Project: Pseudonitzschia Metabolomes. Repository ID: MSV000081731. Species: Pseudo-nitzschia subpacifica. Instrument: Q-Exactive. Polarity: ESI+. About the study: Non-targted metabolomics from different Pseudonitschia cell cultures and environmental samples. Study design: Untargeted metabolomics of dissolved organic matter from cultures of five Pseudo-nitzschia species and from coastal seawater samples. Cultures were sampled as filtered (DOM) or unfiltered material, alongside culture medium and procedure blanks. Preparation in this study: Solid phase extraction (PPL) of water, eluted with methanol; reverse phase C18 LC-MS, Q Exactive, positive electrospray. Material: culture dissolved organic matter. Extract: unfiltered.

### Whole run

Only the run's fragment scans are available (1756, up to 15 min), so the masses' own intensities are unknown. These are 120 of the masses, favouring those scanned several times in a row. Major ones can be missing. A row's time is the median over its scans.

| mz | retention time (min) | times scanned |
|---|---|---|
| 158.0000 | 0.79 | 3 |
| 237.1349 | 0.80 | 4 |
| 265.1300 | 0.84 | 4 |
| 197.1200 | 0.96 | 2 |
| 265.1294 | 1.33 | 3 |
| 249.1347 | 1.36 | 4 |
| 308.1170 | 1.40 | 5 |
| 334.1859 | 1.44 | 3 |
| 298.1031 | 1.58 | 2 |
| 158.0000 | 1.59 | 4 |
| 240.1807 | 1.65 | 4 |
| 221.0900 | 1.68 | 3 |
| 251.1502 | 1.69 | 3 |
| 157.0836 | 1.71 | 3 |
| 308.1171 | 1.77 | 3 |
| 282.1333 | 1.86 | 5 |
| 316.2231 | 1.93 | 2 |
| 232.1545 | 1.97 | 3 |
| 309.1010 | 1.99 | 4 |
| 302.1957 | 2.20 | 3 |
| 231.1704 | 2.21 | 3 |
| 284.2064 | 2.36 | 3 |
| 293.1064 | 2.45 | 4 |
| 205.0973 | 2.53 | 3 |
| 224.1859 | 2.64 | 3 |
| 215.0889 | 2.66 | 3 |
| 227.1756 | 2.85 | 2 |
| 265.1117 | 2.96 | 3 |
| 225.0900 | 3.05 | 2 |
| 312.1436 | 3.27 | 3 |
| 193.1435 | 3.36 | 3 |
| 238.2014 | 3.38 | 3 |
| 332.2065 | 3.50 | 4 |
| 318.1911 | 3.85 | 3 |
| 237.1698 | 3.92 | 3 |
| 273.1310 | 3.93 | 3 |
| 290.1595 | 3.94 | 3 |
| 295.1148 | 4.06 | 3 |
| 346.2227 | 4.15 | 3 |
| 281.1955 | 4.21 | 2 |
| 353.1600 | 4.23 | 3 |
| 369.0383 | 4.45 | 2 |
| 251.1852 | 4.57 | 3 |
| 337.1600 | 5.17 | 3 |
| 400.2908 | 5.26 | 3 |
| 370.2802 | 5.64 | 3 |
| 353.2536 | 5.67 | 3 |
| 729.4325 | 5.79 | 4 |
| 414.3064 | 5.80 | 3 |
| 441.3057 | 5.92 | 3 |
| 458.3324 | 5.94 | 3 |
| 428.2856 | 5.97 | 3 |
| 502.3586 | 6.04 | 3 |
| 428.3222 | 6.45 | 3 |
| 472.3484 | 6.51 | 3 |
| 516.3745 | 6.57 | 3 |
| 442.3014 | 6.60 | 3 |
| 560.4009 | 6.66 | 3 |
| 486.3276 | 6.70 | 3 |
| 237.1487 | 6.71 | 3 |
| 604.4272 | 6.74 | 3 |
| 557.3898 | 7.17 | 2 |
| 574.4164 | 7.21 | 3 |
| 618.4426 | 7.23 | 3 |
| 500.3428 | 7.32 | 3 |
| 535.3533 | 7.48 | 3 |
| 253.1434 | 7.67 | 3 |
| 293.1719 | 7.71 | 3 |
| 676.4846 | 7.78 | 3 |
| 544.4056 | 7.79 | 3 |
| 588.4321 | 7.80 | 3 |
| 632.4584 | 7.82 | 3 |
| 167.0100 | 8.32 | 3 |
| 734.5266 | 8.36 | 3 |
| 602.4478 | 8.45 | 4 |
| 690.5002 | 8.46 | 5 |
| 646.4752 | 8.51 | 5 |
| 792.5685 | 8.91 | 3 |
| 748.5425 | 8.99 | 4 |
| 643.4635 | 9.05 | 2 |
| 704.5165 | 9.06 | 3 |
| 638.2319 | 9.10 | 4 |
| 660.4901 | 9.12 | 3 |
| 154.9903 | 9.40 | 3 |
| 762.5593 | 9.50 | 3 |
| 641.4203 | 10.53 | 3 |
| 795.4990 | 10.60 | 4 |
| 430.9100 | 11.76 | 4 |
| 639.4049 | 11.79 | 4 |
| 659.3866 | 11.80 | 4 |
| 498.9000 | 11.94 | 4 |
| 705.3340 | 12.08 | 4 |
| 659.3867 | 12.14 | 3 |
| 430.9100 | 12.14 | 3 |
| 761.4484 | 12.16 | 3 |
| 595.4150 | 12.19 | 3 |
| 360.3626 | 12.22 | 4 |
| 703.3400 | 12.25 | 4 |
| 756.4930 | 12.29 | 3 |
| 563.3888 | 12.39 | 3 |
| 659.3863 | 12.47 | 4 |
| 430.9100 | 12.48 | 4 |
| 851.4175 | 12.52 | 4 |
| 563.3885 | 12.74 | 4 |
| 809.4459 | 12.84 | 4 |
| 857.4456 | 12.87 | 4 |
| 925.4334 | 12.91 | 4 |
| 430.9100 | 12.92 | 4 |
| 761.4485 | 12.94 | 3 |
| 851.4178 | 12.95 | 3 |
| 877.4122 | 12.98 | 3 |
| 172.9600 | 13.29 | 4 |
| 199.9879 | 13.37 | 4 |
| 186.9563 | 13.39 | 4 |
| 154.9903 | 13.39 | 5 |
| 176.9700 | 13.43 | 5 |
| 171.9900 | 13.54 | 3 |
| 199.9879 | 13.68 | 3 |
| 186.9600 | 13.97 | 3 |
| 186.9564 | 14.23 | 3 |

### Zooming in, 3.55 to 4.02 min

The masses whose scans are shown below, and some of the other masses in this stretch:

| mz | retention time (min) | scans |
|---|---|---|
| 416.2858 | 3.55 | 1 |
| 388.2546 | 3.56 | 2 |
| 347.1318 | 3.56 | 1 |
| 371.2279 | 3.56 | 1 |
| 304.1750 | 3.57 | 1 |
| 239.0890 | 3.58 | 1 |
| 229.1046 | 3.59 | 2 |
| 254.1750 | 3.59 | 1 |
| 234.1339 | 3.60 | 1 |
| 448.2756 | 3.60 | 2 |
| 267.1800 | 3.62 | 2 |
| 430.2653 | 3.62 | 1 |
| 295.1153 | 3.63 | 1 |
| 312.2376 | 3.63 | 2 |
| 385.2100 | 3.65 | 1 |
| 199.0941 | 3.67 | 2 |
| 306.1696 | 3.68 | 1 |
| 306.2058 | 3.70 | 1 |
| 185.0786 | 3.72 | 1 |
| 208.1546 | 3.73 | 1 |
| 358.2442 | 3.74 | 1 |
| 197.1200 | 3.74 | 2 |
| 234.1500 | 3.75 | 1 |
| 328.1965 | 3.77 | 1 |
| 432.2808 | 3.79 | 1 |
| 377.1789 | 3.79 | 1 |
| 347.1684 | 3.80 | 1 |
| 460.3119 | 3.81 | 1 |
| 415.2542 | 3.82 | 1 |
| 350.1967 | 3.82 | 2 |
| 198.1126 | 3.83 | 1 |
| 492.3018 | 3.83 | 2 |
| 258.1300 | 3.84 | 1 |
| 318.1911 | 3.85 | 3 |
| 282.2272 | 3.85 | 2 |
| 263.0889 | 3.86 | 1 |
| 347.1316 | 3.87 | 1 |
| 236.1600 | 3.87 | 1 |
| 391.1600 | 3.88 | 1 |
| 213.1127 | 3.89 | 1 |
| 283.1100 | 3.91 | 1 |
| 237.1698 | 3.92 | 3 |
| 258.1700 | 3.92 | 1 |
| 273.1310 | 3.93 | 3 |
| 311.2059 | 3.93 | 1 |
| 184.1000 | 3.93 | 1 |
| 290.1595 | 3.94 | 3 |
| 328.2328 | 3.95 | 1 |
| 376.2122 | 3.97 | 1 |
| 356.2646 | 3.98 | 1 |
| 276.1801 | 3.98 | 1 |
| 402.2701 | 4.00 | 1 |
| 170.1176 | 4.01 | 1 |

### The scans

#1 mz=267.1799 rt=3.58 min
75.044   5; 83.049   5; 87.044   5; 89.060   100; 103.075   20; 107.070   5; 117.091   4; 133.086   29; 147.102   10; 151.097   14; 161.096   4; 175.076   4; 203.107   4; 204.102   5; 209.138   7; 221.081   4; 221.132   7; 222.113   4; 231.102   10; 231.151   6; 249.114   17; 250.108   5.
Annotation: C12H27O6+; most likely C12H26O6 as [M+H]+. No structure assigned. Confidence 0.89. Class: Organooxygen compounds.
Fragment ions: 75.044 C3H7O2+; 83.049 C5H7O+; 87.044 C4H7O2+; 89.060 C4H9O2+; 103.075 C5H11O2+; 107.070 C4H11O3+; 133.086 C6H13O3+; 147.102 C7H15O3+; 151.097 C6H15O4+; 209.138 C9H21O5+ (loss of C3H6O)
Candidates for C12H26O6 [M+H]+, with the chance of each: 8% CC(CO)OCC(C)OCCOCCOCCO (in silico); 4% CC(CO)OC(C)COCCOCCOCCO (in silico); 3% CC(O)COC(C)COCCOCCOCCO (in silico); 85% not listed

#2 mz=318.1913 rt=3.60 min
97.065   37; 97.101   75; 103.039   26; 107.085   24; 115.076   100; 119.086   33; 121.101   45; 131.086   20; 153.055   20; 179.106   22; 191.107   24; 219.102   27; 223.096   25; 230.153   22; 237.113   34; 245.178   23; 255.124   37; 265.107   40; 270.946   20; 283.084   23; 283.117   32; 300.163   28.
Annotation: Best ion formula, uncertain: C15H28NO6+. A better scan would help confirm this. Confidence 0.79.
Fragment ions: 97.065 C6H9O+; 97.101 C7H13+; 103.039 C4H7O3+; 107.085 C8H11+; 115.076 C6H11O2+; 119.086 C9H11+; 121.101 C9H13+; 131.086 C10H11+; 153.055 C8H9O3+; 191.107 C12H15O2+; 219.102 C13H15O3+; 223.096 C12H15O4+; 237.113 C13H17O4+

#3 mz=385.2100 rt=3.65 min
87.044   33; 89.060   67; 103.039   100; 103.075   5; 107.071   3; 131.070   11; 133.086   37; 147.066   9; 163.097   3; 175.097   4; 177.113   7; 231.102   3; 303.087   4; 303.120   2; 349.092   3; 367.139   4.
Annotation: Small ions: 147.066 C6H11O4+, 133.086 C6H13O3+, 131.070 C6H11O3+, 103.039 C4H7O3+, 89.060 C4H9O2+, 87.044 C4H7O2+. No confident formula. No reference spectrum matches.

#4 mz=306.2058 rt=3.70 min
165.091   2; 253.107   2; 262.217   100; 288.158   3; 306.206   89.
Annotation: Best ion formula, uncertain: C18H28NO3+. Confidence 0.81.
Fragment ions: 262.217 C17H28NO+ (loss of CO2); 306.206 C18H28NO3+ (precursor)

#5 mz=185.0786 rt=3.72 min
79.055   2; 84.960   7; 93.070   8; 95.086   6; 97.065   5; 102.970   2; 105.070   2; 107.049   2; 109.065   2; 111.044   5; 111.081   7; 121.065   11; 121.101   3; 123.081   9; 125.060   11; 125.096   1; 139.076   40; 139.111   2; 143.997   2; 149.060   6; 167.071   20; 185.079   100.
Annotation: Ion formula C7H14NaO4+; adduct and structure open. Another ion of the same compound would help confirm this.

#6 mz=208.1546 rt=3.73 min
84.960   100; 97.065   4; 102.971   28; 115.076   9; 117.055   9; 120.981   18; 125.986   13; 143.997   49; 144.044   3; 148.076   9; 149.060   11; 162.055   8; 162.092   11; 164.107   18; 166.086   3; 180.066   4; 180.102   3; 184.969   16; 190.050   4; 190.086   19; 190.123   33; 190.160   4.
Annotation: Best ion formula, uncertain: C9H22NO4+. The call may need more than this one scan. Some main peaks are unassigned, so the spectrum may be mixed.

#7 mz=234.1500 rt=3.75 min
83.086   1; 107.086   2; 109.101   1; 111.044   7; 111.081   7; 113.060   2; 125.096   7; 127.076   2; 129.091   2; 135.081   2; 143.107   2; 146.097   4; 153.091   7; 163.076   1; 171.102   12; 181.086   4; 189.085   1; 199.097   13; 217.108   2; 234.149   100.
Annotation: Best ion formula, uncertain: C14H20NO2+. Confidence 0.88.
Fragment ions: 83.086 C6H11+; 107.086 C8H11+; 109.101 C8H13+; 111.044 C6H7O2+; 111.081 C7H11O+; 113.060 C6H9O2+; 125.096 C8H13O+; 127.076 C7H11O2+; 129.091 C7H13O2+; 135.081 C9H11O+ (loss of C5H9NO); 143.107 C8H15O2+ (loss of C6H5N); 146.097 C10H12N+ (loss of C4H8O2); 153.091 C9H13O2+ (loss of C5H7N); 163.076 C10H11O2+ (loss of C4H9N); 234.149 C14H20NO2+ (precursor)

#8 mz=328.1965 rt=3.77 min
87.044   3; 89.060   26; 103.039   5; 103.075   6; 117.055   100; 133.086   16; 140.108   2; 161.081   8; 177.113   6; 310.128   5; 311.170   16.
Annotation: [M+NH4]+ of C13H26O8, probably COC(=O)COCCOCCOCCOCCOCCO. Confidence 0.73.
Fragment ions: 89.060 C4H9O2+ (piece *CCOCCO); 103.039 C4H7O3+; 103.075 C5H11O2+; 117.055 C5H9O3+; 133.086 C6H13O3+ (piece *CCOCCOCCO); 161.081 C7H13O4+; 177.113 C8H17O4+ (piece *CCOCCOCCOCCO); 311.170 C13H27O8+ (loss of NH3)
Candidates for C13H26O8 [M+NH4]+, with the chance of each: 73% COC(=O)COCCOCCOCCOCCOCCO; 27% not listed

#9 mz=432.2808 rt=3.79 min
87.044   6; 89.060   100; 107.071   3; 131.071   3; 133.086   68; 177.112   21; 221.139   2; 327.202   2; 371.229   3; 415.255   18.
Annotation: [M+NH4]+ of C18H38O10, probably Nonaethylene glycol, OCCOCCOCCOCCOCCOCCOCCOCCOCCO. Confidence 0.88. Class: Organooxygen compounds.
Fragment ions: 87.044 C4H7O2+; 89.060 C4H9O2+ (piece *CCOCCO); 133.086 C6H13O3+ (piece *CCOCCOCCO); 177.112 C8H17O4+ (piece *CCOCCOCCOCCO); 415.255 C18H39O10+ (loss of NH3)
Candidates for C18H38O10 [M+NH4]+, with the chance of each: 88% Nonaethylene glycol, OCCOCCOCCOCCOCCOCCOCCOCCOCCO; 12% not listed

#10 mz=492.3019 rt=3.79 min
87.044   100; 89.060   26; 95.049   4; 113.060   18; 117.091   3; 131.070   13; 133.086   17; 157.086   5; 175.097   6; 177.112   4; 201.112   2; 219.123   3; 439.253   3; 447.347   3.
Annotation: [M+NH4]+ of C20H42O12; a weak lead is OCCOCCOCCOCCOCCOOCCOCCOCCOCCOCCO or something close to it. Confidence 0.52.
Fragment ions: 87.044 C4H7O2+; 89.060 C4H9O2+; 95.049 C6H7O+; 113.060 C6H9O2+; 131.070 C6H11O3+; 133.086 C6H13O3+; 157.086 C8H13O3+; 175.097 C8H15O4+; 177.112 C8H17O4+
Candidates for C20H42O12 [M+NH4]+, with the chance of each: 20% OCCOCCOCCOCCOCCOOCCOCCOCCOCCOCCO; 80% not listed

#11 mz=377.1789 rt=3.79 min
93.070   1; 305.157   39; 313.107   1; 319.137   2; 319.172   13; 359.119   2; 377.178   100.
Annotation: Best ion formula, uncertain: C15H30NaO9+. Confidence 0.61.
Fragment ions: 305.157 C12H26NaO7+ (loss of C3H4O2); 319.137 C12H24NaO8+ (loss of C3H6O); 319.172 C13H28NaO7+ (loss of C2H2O2); 377.178 C15H30NaO9+ (precursor)
Candidates for C15H30O9 [M+Na]+, with the chance of each: 43% O=C(O)CCOCCOCCOCCOCCOCCOCCO; 57% not listed

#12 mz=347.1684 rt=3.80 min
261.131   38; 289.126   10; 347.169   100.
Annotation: Best ion formula, uncertain: C14H28NaO8+. Another ion of the same compound would help confirm this. Confidence 0.56.
Fragment ions: 261.131 C10H22NaO6+ (loss of C4H6O2); 289.126 C11H22NaO7+ (loss of C3H6O); 347.169 C14H28NaO8+ (precursor)

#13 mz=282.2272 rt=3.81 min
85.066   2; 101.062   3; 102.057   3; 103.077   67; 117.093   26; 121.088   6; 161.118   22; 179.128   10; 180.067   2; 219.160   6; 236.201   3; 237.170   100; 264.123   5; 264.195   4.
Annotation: Neutral losses: C2H7N to 237.170. No confident formula. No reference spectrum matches.

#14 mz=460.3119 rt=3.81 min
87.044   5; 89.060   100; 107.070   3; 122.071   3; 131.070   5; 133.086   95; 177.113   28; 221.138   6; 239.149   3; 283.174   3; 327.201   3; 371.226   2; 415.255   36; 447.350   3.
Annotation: Tentatively PEG-10EO, CCOCCOCCOCCOCCOCCOCCOCCOCCOCCO (C20H42O10, [M+NH4]+). Confidence 0.55. Class: Organooxygen compounds.
Fragment ions: 87.044 C4H7O2+; 89.060 C4H9O2+; 131.070 C6H11O3+; 133.086 C6H13O3+; 177.113 C8H17O4+; 221.138 C10H21O5+; 415.255 C18H39O10+ (loss of C2H7N)
Candidates for C20H42O10 [M+NH4]+, with the chance of each: 55% PEG-10EO, CCOCCOCCOCCOCCOCCOCCOCCOCCOCCO; 45% not listed

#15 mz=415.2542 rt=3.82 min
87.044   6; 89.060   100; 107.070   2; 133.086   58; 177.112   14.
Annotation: Comes out with scan 9, and the two masses fit one molecule, C18H38O10, as [M+NH4]+ there and [M+H]+ here. C18H38O10, seen as [M+H]+; assigned to Nonaethylene glycol, OCCOCCOCCOCCOCCOCCOCCOCCOCCO. Confidence 0.92.
Fragment ions: 87.044 C4H7O2+; 89.060 C4H9O2+ (piece *CCOCCO); 133.086 C6H13O3+ (piece *CCOCCOCCO); 177.112 C8H17O4+ (piece *CCOCCOCCOCCO)
Candidates for C18H38O10 [M+H]+, with the chance of each: 92% Nonaethylene glycol, OCCOCCOCCOCCOCCOCCOCCOCCOCCO; 8% not listed

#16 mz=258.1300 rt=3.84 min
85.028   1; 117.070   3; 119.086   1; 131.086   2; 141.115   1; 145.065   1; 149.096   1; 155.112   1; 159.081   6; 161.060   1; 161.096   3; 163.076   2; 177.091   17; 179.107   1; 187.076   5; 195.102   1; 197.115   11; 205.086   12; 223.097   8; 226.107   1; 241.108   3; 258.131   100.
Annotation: Small ions: 131.086 C10H11+, 119.086 C9H11+, 117.070 C9H9+. No confident formula. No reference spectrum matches.

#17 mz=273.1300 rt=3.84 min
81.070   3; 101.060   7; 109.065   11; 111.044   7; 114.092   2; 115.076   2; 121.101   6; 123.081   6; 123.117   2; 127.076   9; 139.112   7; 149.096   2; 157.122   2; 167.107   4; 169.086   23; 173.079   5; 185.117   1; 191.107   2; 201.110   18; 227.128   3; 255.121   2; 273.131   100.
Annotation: Best ion formula, uncertain: C11H22NaO6+. A better scan would help confirm this. Confidence 0.78.
Fragment ions: 81.070 C6H9+; 101.060 C5H9O2+; 109.065 C7H9O+; 111.044 C6H7O2+; 115.076 C6H11O2+; 121.101 C9H13+; 123.081 C8H11O+; 123.117 C9H15+; 127.076 C7H11O2+; 139.112 C9H15O+; 149.096 C10H13O+; 157.122 C9H17O2+; 167.107 C10H15O2+; 169.086 C9H13O3+; 173.079 C6H14NaO4+; 185.117 C10H17O3+; 201.110 C8H18NaO4+ (loss of C3H4O2); 255.121 C11H20NaO5+ (loss of H2O); 273.131 C11H22NaO6+ (precursor)

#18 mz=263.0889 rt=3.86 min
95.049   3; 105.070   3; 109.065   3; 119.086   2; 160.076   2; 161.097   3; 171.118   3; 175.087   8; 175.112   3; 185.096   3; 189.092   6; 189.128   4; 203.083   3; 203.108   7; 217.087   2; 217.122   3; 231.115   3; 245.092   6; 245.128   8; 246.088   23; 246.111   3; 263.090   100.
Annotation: Small ions: 119.086 C9H11+, 109.065 C7H9O+, 105.070 C8H9+, 95.049 C6H7O+. No confident formula. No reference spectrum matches.

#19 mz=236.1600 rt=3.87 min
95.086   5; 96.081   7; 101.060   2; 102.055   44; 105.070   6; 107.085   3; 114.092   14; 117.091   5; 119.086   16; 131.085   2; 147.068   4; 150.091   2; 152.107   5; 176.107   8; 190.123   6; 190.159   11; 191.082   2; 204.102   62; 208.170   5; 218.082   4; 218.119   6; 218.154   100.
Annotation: Small ions: 114.092 C6H12NO+, 102.055 C4H8NO2+. No confident formula. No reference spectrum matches.

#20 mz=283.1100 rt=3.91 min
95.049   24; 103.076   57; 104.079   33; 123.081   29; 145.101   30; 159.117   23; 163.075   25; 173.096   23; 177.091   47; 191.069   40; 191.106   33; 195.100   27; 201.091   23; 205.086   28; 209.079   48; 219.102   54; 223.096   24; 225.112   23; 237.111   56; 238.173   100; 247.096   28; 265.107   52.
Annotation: Small ions: 159.117 C12H15+, 145.101 C11H13+, 123.081 C8H11O+, 103.076 C5H11O2+, 95.049 C6H7O+. No confident formula. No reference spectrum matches.

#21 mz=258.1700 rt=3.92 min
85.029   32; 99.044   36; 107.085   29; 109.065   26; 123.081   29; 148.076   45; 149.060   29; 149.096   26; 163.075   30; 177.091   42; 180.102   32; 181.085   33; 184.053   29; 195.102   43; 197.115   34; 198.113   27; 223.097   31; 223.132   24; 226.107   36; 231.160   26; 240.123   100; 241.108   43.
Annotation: Best ion formula, uncertain: C13H24NO4+.

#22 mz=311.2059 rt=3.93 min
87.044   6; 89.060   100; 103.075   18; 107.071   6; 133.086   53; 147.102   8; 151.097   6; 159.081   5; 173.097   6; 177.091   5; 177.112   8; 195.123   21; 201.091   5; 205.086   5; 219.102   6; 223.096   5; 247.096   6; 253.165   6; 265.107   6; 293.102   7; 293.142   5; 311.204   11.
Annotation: C14H31O7+; most likely C14H30O7 as [M+H]+. No structure assigned. Confidence 0.81.
Fragment ions: 87.044 C4H7O2+; 89.060 C4H9O2+; 103.075 C5H11O2+; 107.071 C4H11O3+; 133.086 C6H13O3+; 147.102 C7H15O3+; 151.097 C6H15O4+; 159.081 C11H11O+; 177.112 C8H17O4+; 195.123 C8H19O5+; 253.165 C11H25O6+ (loss of C3H6O); 311.204 C14H31O7+ (precursor)

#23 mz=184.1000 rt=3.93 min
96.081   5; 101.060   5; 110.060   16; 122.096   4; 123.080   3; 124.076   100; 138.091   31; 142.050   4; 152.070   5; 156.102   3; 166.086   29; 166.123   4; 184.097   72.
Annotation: No confident formula. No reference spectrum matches.

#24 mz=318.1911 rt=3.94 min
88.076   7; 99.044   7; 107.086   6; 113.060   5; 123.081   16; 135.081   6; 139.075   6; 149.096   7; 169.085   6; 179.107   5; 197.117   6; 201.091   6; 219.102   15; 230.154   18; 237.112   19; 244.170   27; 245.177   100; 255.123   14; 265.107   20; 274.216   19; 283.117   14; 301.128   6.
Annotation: Ion formula C15H28NO6+; adduct and structure open. A better scan would help confirm this.

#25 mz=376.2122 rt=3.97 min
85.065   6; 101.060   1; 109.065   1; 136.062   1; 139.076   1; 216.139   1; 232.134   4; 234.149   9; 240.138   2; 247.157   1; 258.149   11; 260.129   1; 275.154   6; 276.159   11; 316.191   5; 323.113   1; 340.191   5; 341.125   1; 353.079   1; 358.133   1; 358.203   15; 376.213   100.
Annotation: Ion formula C21H30NO5+; adduct and structure open. Confidence 0.97.
Fragment ions: 85.065 C5H9O+; 101.060 C5H9O2+; 109.065 C7H9O+; 139.076 C8H11O2+; 216.139 C14H18NO+; 232.134 C14H18NO2+; 234.149 C14H20NO2+; 240.138 C16H18NO+; 258.149 C16H20NO2+; 260.129 C15H18NO3+; 276.159 C16H22NO3+; 316.191 C19H26NO3+ (loss of C2H4O2); 340.191 C21H26NO3+ (loss of 2 H2O); 376.213 C21H30NO5+ (precursor)

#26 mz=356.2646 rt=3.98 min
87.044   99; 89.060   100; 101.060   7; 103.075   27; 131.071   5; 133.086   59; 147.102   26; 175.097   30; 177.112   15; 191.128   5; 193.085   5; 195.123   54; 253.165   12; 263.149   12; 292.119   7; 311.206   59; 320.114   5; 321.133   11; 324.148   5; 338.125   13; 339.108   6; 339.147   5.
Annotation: C16H38NO7+; most likely C16H34O7 as [M+NH4]+. No structure assigned. Confidence 0.78.
Fragment ions: 87.044 C4H7O2+; 89.060 C4H9O2+; 101.060 C5H9O2+; 103.075 C5H11O2+; 131.071 C6H11O3+; 133.086 C6H13O3+; 147.102 C7H15O3+; 175.097 C8H15O4+; 177.112 C8H17O4+; 191.128 C9H19O4+; 195.123 C8H19O5+; 253.165 C11H25O6+; 311.206 C14H31O7+ (loss of C2H7N)

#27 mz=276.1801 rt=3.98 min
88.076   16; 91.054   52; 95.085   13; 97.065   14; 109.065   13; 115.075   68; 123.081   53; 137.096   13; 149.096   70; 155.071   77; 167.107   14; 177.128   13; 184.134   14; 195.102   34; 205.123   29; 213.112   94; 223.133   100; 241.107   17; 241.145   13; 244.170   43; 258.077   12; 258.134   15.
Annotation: C13H26NO5+; most likely C13H22O5 as [M+NH4]+. No structure assigned. Confidence 0.77.
Fragment ions: 91.054 C7H7+; 95.085 C7H11+; 97.065 C6H9O+; 109.065 C7H9O+; 115.075 C6H11O2+; 123.081 C8H11O+; 137.096 C9H13O+; 149.096 C10H13O+; 167.107 C10H15O2+; 177.128 C12H17O+; 184.134 C10H18NO2+ (loss of C3H8O3); 195.102 C11H15O3+; 205.123 C13H17O2+; 213.112 C11H17O4+; 223.133 C13H19O3+ (loss of 2 H2O + NH3); 241.145 C13H21O4+ (loss of H2O + NH3)

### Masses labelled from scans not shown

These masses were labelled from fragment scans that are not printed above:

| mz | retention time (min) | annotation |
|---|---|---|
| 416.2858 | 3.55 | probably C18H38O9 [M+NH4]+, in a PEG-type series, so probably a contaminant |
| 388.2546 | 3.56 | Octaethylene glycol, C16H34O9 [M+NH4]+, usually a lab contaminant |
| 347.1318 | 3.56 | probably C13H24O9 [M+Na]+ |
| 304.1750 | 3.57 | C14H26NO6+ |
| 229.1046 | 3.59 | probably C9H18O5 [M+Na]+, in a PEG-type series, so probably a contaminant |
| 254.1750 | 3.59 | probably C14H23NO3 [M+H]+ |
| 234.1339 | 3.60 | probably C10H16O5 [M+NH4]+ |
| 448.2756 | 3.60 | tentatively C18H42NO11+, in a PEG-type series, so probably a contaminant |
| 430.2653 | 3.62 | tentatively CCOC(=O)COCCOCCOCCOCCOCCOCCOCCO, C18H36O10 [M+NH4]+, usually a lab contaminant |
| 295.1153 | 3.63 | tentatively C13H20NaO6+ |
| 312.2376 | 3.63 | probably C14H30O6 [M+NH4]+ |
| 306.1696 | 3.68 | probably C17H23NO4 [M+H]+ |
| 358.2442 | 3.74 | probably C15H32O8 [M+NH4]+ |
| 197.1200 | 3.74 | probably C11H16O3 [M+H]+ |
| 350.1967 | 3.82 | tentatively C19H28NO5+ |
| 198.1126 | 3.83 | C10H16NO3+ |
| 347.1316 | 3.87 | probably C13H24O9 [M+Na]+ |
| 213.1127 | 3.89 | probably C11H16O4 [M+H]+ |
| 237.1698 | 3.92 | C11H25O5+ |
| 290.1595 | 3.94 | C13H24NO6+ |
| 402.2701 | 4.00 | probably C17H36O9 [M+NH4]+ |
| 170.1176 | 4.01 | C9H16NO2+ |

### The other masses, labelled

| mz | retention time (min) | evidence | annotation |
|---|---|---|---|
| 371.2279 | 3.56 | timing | probably [M+H]+ of the molecule that gives 388.2546 (Octaethylene glycol), usually a lab contaminant |
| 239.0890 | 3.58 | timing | probably [M+Na]+ of the molecule that gives 234.1339 (C10H16O5) |
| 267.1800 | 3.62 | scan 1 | probably C12H26O6 [M+H]+ |
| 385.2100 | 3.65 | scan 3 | not assigned |
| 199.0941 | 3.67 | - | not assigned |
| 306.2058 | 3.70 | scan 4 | tentatively C18H28NO3+ |
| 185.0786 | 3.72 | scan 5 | probably C7H14NaO4+, in a PEG-type series, so probably a contaminant |
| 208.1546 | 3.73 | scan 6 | tentatively C9H22NO4+ (the spectrum may be mixed) |
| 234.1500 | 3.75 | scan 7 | tentatively C14H20NO2+ |
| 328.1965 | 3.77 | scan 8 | likely COC(=O)COCCOCCOCCOCCOCCO, C13H26O8 [M+NH4]+, usually a lab contaminant |
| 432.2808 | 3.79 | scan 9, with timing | probably [M+NH4]+ of the molecule that gives 415.2542 (Nonaethylene glycol), usually a lab contaminant |
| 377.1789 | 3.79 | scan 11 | tentatively C15H30NaO9+ |
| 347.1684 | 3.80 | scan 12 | tentatively C14H28NaO8+ |
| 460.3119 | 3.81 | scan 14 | tentatively PEG-10EO, C20H42O10 [M+NH4]+, usually a lab contaminant |
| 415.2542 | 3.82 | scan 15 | Nonaethylene glycol, C18H38O10 [M+H]+, usually a lab contaminant |
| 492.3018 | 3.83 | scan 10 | tentatively OCCOCCOCCOCCOCCOOCCOCCOCCOCCOCCO or an isomer, C20H42O12 [M+NH4]+, usually a lab contaminant |
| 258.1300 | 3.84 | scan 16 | not assigned |
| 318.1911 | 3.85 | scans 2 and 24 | tentatively C15H28NO6+ |
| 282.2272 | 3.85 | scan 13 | not assigned |
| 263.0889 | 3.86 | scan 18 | not assigned |
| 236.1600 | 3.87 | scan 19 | not assigned |
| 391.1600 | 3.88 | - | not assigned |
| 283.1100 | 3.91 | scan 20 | not assigned |
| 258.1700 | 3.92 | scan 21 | tentatively C13H24NO4+ |
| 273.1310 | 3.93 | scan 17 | tentatively C11H22NaO6+, in a PEG-type series, so probably a contaminant |
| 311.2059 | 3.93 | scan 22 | probably C14H30O7 [M+H]+ |
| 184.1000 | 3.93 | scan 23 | not assigned |
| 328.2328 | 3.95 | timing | probably [M+NH4]+ of the molecule that gives 311.2059 (C14H30O7) |
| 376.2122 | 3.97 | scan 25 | C21H30NO5+ |
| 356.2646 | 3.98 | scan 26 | probably C16H34O7 [M+NH4]+ |
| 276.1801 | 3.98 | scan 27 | probably C13H22O5 [M+NH4]+ |

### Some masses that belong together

- At 3.56 min, 2 masses probably come from one molecule, Octaethylene glycol (C16H34O9), usually a lab contaminant: 388.2546 [M+NH4]+ and 371.2279 [M+H]+.
- At 3.60 min, 2 masses probably come from one molecule, C10H16O5: 234.1339 [M+NH4]+ and 239.0890 [M+Na]+.
- At 3.82 min, 2 masses probably come from one molecule, Nonaethylene glycol (C18H38O10), usually a lab contaminant: 415.2542 [M+H]+ and 432.2808 [M+NH4]+.
- At 3.93 min, 2 masses probably come from one molecule, C14H30O7: 311.2059 [M+H]+ and 328.2328 [M+NH4]+.